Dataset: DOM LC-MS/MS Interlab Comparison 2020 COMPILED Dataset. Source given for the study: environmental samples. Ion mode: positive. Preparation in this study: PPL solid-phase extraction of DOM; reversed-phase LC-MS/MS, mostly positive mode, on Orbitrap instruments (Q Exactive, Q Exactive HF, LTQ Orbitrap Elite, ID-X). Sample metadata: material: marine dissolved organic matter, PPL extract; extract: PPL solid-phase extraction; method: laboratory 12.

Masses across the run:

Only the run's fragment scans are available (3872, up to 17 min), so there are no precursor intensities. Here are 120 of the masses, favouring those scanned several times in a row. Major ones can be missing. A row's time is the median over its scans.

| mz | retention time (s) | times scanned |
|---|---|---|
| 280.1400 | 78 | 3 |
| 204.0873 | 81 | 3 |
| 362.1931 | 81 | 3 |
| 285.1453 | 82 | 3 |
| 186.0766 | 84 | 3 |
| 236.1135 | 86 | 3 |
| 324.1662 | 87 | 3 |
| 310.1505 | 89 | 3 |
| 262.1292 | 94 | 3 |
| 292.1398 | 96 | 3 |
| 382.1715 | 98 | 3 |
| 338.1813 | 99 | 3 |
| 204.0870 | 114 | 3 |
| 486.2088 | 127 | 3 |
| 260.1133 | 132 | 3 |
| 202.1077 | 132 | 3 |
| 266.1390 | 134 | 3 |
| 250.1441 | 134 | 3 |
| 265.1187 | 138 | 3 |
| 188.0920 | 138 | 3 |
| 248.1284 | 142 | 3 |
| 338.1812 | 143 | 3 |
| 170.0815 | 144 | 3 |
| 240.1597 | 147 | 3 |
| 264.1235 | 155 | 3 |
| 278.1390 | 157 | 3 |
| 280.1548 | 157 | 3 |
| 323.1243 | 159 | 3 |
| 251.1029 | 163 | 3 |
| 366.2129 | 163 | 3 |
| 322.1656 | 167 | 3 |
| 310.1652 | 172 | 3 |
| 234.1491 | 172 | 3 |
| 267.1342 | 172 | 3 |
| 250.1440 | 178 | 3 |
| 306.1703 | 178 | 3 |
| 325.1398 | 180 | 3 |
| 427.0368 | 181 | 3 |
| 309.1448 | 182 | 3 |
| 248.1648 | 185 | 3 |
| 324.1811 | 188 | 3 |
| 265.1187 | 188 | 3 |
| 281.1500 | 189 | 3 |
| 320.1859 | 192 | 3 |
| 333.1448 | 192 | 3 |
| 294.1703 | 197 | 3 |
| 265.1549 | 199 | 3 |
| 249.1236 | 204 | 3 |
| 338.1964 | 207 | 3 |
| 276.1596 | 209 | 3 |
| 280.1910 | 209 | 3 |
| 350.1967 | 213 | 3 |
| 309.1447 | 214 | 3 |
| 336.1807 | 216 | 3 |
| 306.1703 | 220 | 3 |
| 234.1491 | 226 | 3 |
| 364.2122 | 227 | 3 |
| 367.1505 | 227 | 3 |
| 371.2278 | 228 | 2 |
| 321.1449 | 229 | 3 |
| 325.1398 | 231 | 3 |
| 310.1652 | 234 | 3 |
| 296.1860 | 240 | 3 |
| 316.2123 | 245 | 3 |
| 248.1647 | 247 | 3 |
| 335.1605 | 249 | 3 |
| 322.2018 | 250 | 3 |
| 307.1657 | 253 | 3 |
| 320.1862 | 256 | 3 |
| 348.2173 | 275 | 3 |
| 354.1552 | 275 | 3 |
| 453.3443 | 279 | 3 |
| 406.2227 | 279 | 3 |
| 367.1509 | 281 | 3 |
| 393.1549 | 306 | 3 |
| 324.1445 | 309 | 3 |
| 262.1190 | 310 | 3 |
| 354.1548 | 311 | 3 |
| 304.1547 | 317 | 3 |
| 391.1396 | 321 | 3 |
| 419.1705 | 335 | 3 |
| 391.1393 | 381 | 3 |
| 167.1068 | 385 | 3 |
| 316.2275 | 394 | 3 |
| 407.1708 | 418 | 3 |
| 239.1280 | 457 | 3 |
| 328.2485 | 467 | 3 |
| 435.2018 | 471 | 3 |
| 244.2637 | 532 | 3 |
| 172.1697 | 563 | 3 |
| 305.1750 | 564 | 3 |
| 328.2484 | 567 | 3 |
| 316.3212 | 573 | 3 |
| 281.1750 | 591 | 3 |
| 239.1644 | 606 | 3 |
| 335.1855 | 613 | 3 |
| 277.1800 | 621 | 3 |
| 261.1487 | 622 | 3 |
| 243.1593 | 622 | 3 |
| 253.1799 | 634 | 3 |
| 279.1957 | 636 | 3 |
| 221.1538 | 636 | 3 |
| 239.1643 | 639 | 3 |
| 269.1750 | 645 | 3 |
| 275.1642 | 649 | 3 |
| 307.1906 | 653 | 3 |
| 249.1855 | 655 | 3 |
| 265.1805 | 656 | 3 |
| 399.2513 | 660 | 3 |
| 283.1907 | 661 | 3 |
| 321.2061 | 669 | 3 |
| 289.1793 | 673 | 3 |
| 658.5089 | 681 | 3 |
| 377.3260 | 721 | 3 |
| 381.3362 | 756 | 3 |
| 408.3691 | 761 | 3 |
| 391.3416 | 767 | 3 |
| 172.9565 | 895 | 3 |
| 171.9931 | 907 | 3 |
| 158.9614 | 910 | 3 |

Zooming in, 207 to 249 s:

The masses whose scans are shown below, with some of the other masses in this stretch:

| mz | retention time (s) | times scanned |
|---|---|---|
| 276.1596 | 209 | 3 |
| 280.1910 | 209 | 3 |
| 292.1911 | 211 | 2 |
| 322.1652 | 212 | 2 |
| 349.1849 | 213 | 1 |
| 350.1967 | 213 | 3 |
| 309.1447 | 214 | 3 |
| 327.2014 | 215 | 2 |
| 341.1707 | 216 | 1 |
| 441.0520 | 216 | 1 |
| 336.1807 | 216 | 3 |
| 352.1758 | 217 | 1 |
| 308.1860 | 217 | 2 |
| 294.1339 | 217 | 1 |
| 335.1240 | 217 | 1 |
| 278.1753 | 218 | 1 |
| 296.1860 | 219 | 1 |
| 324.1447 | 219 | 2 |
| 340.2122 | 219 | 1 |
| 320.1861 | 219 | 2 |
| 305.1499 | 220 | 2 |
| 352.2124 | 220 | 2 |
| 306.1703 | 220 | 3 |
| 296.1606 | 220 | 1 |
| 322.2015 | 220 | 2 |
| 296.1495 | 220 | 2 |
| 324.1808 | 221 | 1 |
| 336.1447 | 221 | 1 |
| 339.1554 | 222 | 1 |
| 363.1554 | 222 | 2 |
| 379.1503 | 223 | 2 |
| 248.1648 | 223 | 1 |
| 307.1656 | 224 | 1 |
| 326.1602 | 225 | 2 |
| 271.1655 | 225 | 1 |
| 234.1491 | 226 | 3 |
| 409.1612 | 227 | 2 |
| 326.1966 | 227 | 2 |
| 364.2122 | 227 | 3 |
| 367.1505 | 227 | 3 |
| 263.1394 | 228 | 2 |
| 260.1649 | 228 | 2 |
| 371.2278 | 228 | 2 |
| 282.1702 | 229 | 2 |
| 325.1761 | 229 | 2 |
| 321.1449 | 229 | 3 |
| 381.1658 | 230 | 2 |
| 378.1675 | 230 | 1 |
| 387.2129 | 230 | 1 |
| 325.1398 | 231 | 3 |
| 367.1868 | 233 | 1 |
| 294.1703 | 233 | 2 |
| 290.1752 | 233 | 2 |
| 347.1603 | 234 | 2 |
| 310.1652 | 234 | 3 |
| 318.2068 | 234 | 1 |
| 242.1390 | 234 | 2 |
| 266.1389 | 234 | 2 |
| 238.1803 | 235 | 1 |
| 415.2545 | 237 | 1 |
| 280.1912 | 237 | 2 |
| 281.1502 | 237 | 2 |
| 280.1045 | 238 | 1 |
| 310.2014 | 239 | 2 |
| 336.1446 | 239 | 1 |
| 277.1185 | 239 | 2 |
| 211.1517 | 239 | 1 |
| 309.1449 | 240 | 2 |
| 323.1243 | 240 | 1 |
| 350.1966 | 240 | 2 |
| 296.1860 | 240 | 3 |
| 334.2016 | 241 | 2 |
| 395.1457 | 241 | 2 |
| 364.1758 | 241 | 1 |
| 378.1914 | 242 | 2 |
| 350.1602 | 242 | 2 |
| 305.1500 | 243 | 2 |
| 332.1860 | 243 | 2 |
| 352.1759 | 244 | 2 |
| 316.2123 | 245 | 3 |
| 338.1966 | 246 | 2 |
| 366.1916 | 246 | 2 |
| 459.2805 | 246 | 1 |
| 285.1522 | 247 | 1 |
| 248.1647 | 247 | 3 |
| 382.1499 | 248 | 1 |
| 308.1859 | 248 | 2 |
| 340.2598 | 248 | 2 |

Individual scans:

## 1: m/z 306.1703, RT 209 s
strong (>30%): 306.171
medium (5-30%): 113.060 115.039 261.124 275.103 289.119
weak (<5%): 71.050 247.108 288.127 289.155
Composition C17H24NO4+; not identified further. This scan alone may not settle the call.
Assigned peaks: 306.171 = C17H24NO4+ (precursor); 115.039 = C5H7O3+; 113.060 = C6H9O2+; 71.050 = C4H7O+

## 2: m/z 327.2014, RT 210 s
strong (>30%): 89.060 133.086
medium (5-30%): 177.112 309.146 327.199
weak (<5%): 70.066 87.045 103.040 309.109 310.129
[M+H]+ of C14H30O8; probably heptaethylene glycol, OCCOCCOCCOCCOCCOCCOCCO or a near isomer.
Assigned peaks: 327.199 = C14H31O8+ (precursor); 177.112 = C8H17O4+; 89.060 = C4H9O2+
Candidates for C14H30O8 [M+H]+, with the chance of each: heptaethylene glycol, OCCOCCOCCOCCOCCOCCOCCO 50%; other 50%

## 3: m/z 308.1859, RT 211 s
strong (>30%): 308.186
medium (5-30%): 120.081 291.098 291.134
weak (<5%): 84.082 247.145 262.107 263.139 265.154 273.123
Composition C17H26NO4+; not identified further. This scan alone may not settle the call.

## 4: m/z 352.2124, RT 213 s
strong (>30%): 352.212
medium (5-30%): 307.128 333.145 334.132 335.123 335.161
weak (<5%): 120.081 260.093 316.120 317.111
Tentative composition C19H30NO5+. This ion alone may not settle the call.

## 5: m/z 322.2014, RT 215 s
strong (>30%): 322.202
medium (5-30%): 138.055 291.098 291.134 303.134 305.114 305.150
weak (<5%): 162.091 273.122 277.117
Tentative composition C18H28NO4+.

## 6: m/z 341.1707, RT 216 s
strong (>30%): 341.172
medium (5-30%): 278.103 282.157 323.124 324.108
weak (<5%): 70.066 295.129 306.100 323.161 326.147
Tentative composition C16H25N2O6+.
Assigned peaks: 341.172 = C16H25N2O6+ (precursor); 326.147 = C15H22N2O6+•; 323.161 = C16H23N2O5+ loss of H2O; 295.129 = C14H19N2O5+ loss of C2H6O; 282.157 = C14H22N2O4+•; 278.103 = C14H16NO5+; 70.066 = C4H8N+

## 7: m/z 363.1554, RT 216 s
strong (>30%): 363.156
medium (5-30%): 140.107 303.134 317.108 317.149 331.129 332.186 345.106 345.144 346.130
Likely formula C18H22N2O6 ([M+H]+, ion C18H23N2O6+). This scan alone may not settle the call.
Assigned peaks: 363.156 = C18H23N2O6+ (precursor); 346.130 = C18H20NO6+ loss of NH3; 345.144 = C18H21N2O5+ loss of H2O; 331.129 = C17H19N2O5+ loss of CH4O; 317.149 = C17H21N2O4+ loss of CH2O2; 303.134 = C16H19N2O4+ loss of C2H4O2; 140.107 = C8H14NO+

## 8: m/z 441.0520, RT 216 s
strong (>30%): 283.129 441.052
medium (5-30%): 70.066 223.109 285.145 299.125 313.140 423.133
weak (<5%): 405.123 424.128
Small ions: 70.066 C4H8N+. No confident formula. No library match.

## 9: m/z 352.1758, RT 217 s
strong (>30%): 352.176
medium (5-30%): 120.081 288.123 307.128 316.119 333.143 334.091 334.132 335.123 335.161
Tentative composition C18H26NO6+. This spectrum alone may not be enough to confirm it.

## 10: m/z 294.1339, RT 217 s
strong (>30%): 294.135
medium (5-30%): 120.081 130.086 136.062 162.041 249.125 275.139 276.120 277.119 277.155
Likely formula C15H19NO5 ([M+H]+, ion C15H20NO5+).

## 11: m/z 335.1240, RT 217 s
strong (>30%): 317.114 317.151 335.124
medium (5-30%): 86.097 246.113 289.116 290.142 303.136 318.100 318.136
Tentative composition C16H19N2O6+.
Assigned peaks: 335.124 = C16H19N2O6+ (precursor); 318.100 = C16H16NO6+ loss of NH3; 317.114 = C16H17N2O5+ loss of H2O; 246.113 = C14H16NO3+ loss of C2H3NO3; 86.097 = C5H12N+

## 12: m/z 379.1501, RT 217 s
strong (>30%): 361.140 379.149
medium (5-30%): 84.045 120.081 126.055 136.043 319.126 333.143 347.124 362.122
Neutral losses: H2O to 361.140, CH4O to 347.124. Small ions: 120.081 C8H10N+, 84.045 C4H6NO+. No confident formula. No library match.

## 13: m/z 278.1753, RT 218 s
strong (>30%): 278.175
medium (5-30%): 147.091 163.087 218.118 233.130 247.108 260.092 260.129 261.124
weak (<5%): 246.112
Tentative composition C16H24NO3+.

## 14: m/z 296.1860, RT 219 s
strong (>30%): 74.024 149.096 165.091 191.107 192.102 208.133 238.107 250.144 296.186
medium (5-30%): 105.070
Composition C16H26NO4+; not identified further.
Assigned peaks: 296.186 = C16H26NO4+ (precursor); 250.144 = C14H20NO3+ loss of C2H6O; 238.107 = C12H16NO4+ loss of C4H10; 208.133 = C12H18NO2+ loss of C4H8O2; 192.102 = C11H14NO2+; 191.107 = C12H15O2+; 165.091 = C10H13O2+; 149.096 = C10H13O+; 105.070 = C8H9+; 74.024 = C2H4NO2+

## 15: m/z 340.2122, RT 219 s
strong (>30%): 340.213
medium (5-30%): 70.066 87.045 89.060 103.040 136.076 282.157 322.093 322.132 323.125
Composition C18H30NO5+; not identified further.
Assigned peaks: 340.213 = C18H30NO5+ (precursor); 136.076 = C8H10NO+; 103.040 = C4H7O3+; 87.045 = C4H7O2+; 70.066 = C4H8N+

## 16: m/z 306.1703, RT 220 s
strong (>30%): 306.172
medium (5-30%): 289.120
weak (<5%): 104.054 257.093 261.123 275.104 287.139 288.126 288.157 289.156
Tentative composition C17H24NO4+.

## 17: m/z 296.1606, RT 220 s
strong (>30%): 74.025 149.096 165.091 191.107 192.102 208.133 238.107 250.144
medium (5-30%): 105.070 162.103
Small ions: 162.103 C9H12N3+, 105.070 C8H9+, 74.025 C2H4NO2+. Candidate ion formulas, none certain: C14H22N3O4+ 0.46. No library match.

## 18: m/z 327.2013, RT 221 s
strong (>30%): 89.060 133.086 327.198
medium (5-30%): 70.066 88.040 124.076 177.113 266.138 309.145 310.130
Small ions: 89.060 C4H9O2+, 88.040 C3H6NO2+, 70.066 C4H8N+. No confident formula. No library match.

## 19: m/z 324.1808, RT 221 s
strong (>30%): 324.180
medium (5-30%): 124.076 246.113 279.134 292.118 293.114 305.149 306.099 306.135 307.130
Tentative composition C17H26NO5+. This ion alone may not settle the call.

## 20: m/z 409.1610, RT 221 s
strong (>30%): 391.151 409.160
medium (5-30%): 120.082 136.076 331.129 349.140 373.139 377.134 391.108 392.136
Tentative composition C19H25N2O8+. This scan alone may not settle the call.
Assigned peaks: 409.160 = C19H25N2O8+ (precursor); 392.136 = C19H22NO8+ loss of NH3; 391.151 = C19H23N2O7+ loss of H2O; 377.134 = C18H21N2O7+ loss of CH4O; 373.139 = C19H21N2O6+ loss of 2 H2O; 349.140 = C17H21N2O6+ loss of C2H4O2; 331.129 = C17H19N2O5+ loss of C2H6O3; 136.076 = C8H10NO+; 120.082 = C8H10N+

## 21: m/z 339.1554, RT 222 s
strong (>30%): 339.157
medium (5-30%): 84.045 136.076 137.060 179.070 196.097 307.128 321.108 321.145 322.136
Likely formula C16H22N2O6 ([M+H]+, ion C16H23N2O6+).
Assigned peaks: 339.157 = C16H23N2O6+ (precursor); 321.145 = C16H21N2O5+ loss of H2O; 196.097 = C10H14NO3+; 179.070 = C10H11O3+; 137.060 = C8H9O2+; 136.076 = C8H10NO+; 84.045 = C4H6NO+

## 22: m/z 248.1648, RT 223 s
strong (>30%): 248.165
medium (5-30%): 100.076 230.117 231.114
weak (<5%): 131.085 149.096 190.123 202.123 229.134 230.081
Tentative composition C15H22NO2+.

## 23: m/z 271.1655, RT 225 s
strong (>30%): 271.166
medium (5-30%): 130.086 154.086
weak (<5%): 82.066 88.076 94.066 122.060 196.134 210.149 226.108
Tentative composition C13H23N2O4+.
Assigned peaks: 271.166 = C13H23N2O4+ (precursor); 226.108 = C11H16NO4+ loss of C2H7N; 210.149 = C12H20NO2+ loss of CH3NO2; 196.134 = C11H18NO2+ loss of C2H5NO2; 154.086 = C8H12NO2+; 130.086 = C6H12NO2+; 122.060 = C7H8NO+; 94.066 = C6H8N+; 88.076 = C4H10NO+; 82.066 = C5H8N+

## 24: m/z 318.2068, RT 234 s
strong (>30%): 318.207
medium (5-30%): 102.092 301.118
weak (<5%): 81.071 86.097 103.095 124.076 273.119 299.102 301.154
Composition C19H28NO3+; not identified further.
Assigned peaks: 318.207 = C19H28NO3+ (precursor); 124.076 = C7H10NO+; 102.092 = C5H12NO+; 86.097 = C5H12N+; 81.071 = C6H9+

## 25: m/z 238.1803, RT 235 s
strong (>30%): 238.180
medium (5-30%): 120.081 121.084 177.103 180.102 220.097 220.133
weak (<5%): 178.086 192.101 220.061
Composition C14H24NO2+; not identified further.
Assigned peaks: 238.180 = C14H24NO2+ (precursor); 180.102 = C10H14NO2+ loss of C4H10; 120.081 = C8H10N+

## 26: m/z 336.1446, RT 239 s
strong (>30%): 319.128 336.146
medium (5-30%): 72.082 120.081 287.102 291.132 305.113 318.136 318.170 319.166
Neutral losses: H2O to 318.136. Small ions: 120.081 C8H10N+, 72.082 C4H10N+. No confident formula. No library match.

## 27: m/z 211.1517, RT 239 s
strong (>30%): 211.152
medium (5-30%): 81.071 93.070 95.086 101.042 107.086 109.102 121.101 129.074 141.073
Small ions: 109.102 C8H13+, 107.086 C8H11+, 95.086 C7H11+, 93.070 C7H9+, 81.071 C6H9+. No confident formula. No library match.

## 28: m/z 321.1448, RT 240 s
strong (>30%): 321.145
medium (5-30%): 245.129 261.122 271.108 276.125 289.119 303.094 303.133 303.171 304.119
Likely formula C16H20N2O5 ([M+H]+, ion C16H21N2O5+).
Assigned peaks: 321.145 = C16H21N2O5+ (precursor); 304.119 = C16H18NO5+ loss of NH3; 289.119 = C15H17N2O4+ loss of CH4O; 276.125 = C15H18NO4+ loss of CH3NO; 271.108 = C15H15N2O3+; 245.129 = C14H17N2O2+ loss of C2H4O3
Candidates for C16H20N2O5 [M+H]+, with the chance of each: COCCNC(=O)c1onc(-c2ccc(OC)cc2)c1C(C)O 13%; COCCNC(=O)c1c(-c2ccc(OC)cc2)noc1C(C)O 8%; other 79%

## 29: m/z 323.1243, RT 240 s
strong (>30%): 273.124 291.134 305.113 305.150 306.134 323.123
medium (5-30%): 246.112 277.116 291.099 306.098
Tentative composition C15H19N2O6+.

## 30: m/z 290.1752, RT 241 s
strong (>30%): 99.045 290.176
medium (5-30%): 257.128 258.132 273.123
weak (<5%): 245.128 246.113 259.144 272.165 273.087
Tentative composition C17H24NO3+.
Assigned peaks: 290.176 = C17H24NO3+ (precursor); 272.165 = C17H22NO2+ loss of H2O; 246.113 = C14H16NO3+ loss of C3H8; 99.045 = C5H7O2+

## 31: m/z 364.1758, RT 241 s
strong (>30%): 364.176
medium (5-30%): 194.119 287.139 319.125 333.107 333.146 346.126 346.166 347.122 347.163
Composition C19H26NO6+; not identified further. This scan alone may not settle the call.

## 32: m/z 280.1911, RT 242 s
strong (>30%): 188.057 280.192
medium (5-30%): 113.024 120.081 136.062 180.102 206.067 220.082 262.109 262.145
Tentative composition C16H26NO3+. This scan alone may not settle the call.

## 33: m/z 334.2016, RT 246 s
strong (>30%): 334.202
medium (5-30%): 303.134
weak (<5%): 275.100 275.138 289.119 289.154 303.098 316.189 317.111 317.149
Composition C19H28NO4+; not identified further. This scan alone may not settle the call.

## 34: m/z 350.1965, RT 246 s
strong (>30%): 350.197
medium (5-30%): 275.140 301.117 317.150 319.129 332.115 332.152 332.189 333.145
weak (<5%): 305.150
Tentative composition C19H28NO5+. This scan alone may not settle the call.

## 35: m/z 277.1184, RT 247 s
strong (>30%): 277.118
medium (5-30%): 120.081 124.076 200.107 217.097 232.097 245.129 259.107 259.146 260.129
Tentative composition C14H17N2O4+.
Assigned peaks: 277.118 = C14H17N2O4+ (precursor); 232.097 = C13H14NO3+ loss of CH3NO; 217.097 = C12H13N2O2+ loss of C2H4O2; 200.107 = C13H14NO+ loss of CH3NO3; 124.076 = C7H10NO+; 120.081 = C8H10N+

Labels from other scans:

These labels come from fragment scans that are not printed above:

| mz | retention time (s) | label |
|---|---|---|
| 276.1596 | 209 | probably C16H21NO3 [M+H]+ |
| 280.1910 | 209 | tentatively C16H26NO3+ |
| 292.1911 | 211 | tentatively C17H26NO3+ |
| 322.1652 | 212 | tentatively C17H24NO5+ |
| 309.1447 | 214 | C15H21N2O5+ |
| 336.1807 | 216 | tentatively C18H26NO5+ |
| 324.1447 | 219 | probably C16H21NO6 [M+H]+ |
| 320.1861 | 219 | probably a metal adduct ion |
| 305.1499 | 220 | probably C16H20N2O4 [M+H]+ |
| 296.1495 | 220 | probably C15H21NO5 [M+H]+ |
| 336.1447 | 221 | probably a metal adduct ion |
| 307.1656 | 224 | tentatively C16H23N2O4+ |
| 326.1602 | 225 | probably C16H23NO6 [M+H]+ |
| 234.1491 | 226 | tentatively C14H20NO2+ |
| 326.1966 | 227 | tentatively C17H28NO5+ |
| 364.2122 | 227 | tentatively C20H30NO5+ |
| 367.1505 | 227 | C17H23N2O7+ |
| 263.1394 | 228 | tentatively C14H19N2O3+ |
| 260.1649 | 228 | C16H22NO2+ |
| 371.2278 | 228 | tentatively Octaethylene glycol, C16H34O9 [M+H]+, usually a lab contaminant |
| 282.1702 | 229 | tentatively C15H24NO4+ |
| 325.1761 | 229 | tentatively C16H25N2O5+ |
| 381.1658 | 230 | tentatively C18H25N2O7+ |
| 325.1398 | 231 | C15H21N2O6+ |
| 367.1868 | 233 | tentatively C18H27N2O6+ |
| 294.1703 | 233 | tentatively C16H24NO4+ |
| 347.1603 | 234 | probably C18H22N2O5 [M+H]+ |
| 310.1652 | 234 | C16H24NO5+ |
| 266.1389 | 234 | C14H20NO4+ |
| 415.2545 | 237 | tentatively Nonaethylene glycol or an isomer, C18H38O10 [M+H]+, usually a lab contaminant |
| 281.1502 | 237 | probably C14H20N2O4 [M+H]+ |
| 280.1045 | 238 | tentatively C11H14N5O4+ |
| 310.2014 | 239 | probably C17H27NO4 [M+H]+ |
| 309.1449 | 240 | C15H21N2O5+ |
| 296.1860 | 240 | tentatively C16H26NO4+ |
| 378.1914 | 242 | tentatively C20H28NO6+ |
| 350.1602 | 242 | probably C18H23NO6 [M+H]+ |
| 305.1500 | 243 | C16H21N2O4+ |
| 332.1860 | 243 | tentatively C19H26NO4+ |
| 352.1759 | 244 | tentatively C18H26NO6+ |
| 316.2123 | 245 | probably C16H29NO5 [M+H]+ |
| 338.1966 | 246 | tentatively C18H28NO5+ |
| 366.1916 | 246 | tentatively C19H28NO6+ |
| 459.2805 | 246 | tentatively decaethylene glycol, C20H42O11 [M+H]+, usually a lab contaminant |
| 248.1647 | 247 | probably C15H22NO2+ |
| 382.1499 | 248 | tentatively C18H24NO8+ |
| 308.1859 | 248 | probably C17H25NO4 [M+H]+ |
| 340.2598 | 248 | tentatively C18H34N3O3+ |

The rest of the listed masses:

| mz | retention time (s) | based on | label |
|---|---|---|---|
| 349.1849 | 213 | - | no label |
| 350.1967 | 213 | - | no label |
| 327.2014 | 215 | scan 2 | likely heptaethylene glycol or an isomer, C14H30O8 [M+H]+, usually a lab contaminant |
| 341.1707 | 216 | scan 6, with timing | probably [M+NH4]+ of the molecule that gives 324.1447 (C16H21NO6) |
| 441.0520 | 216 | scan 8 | no label |
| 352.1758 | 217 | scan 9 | tentatively C18H26NO6+ |
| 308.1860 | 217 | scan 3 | probably C17H26NO4+ |
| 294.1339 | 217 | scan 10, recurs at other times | probably C15H19NO5 [M+H]+ (perhaps background, or a peak's tail) |
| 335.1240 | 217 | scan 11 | tentatively C16H19N2O6+ |
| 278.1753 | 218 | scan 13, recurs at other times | tentatively C16H24NO3+ (perhaps background, or a peak's tail) |
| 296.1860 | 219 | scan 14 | C16H26NO4+ |
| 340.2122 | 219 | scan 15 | C18H30NO5+ |
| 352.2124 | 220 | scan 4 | tentatively C19H30NO5+ |
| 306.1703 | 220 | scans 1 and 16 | probably C17H24NO4+ |
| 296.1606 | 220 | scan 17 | no label |
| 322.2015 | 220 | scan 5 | tentatively C18H28NO4+ |
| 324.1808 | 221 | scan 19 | tentatively C17H26NO5+ |
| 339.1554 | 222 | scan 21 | probably C16H22N2O6 [M+H]+ |
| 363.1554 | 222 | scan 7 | probably C18H22N2O6 [M+H]+ |
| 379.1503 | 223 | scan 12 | no label |
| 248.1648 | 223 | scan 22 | tentatively C15H22NO2+ |
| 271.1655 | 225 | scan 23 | tentatively C13H23N2O4+ |
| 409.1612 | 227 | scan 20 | tentatively C19H25N2O8+ |
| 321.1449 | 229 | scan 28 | probably C16H20N2O5 [M+H]+ |
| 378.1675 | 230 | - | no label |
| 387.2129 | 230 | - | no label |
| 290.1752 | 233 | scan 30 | tentatively C17H24NO3+ |
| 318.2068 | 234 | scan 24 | C19H28NO3+ |
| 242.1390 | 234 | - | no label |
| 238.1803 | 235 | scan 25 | C14H24NO2+ |
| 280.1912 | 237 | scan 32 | tentatively C16H26NO3+ |
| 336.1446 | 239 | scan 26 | no label |
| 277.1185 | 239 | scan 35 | tentatively C14H17N2O4+ |
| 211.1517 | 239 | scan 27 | no label |
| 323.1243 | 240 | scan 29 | tentatively C15H19N2O6+ |
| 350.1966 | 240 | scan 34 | tentatively C19H28NO5+ |
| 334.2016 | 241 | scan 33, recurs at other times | probably C19H28NO4+ (perhaps background, or a peak's tail) |
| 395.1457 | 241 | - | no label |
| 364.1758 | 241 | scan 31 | probably C19H26NO6+ |
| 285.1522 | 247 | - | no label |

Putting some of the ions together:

- At 219 s, 2 masses probably come from one molecule, C16H21NO6: 324.1447 [M+H]+ and 341.1707 [M+NH4]+.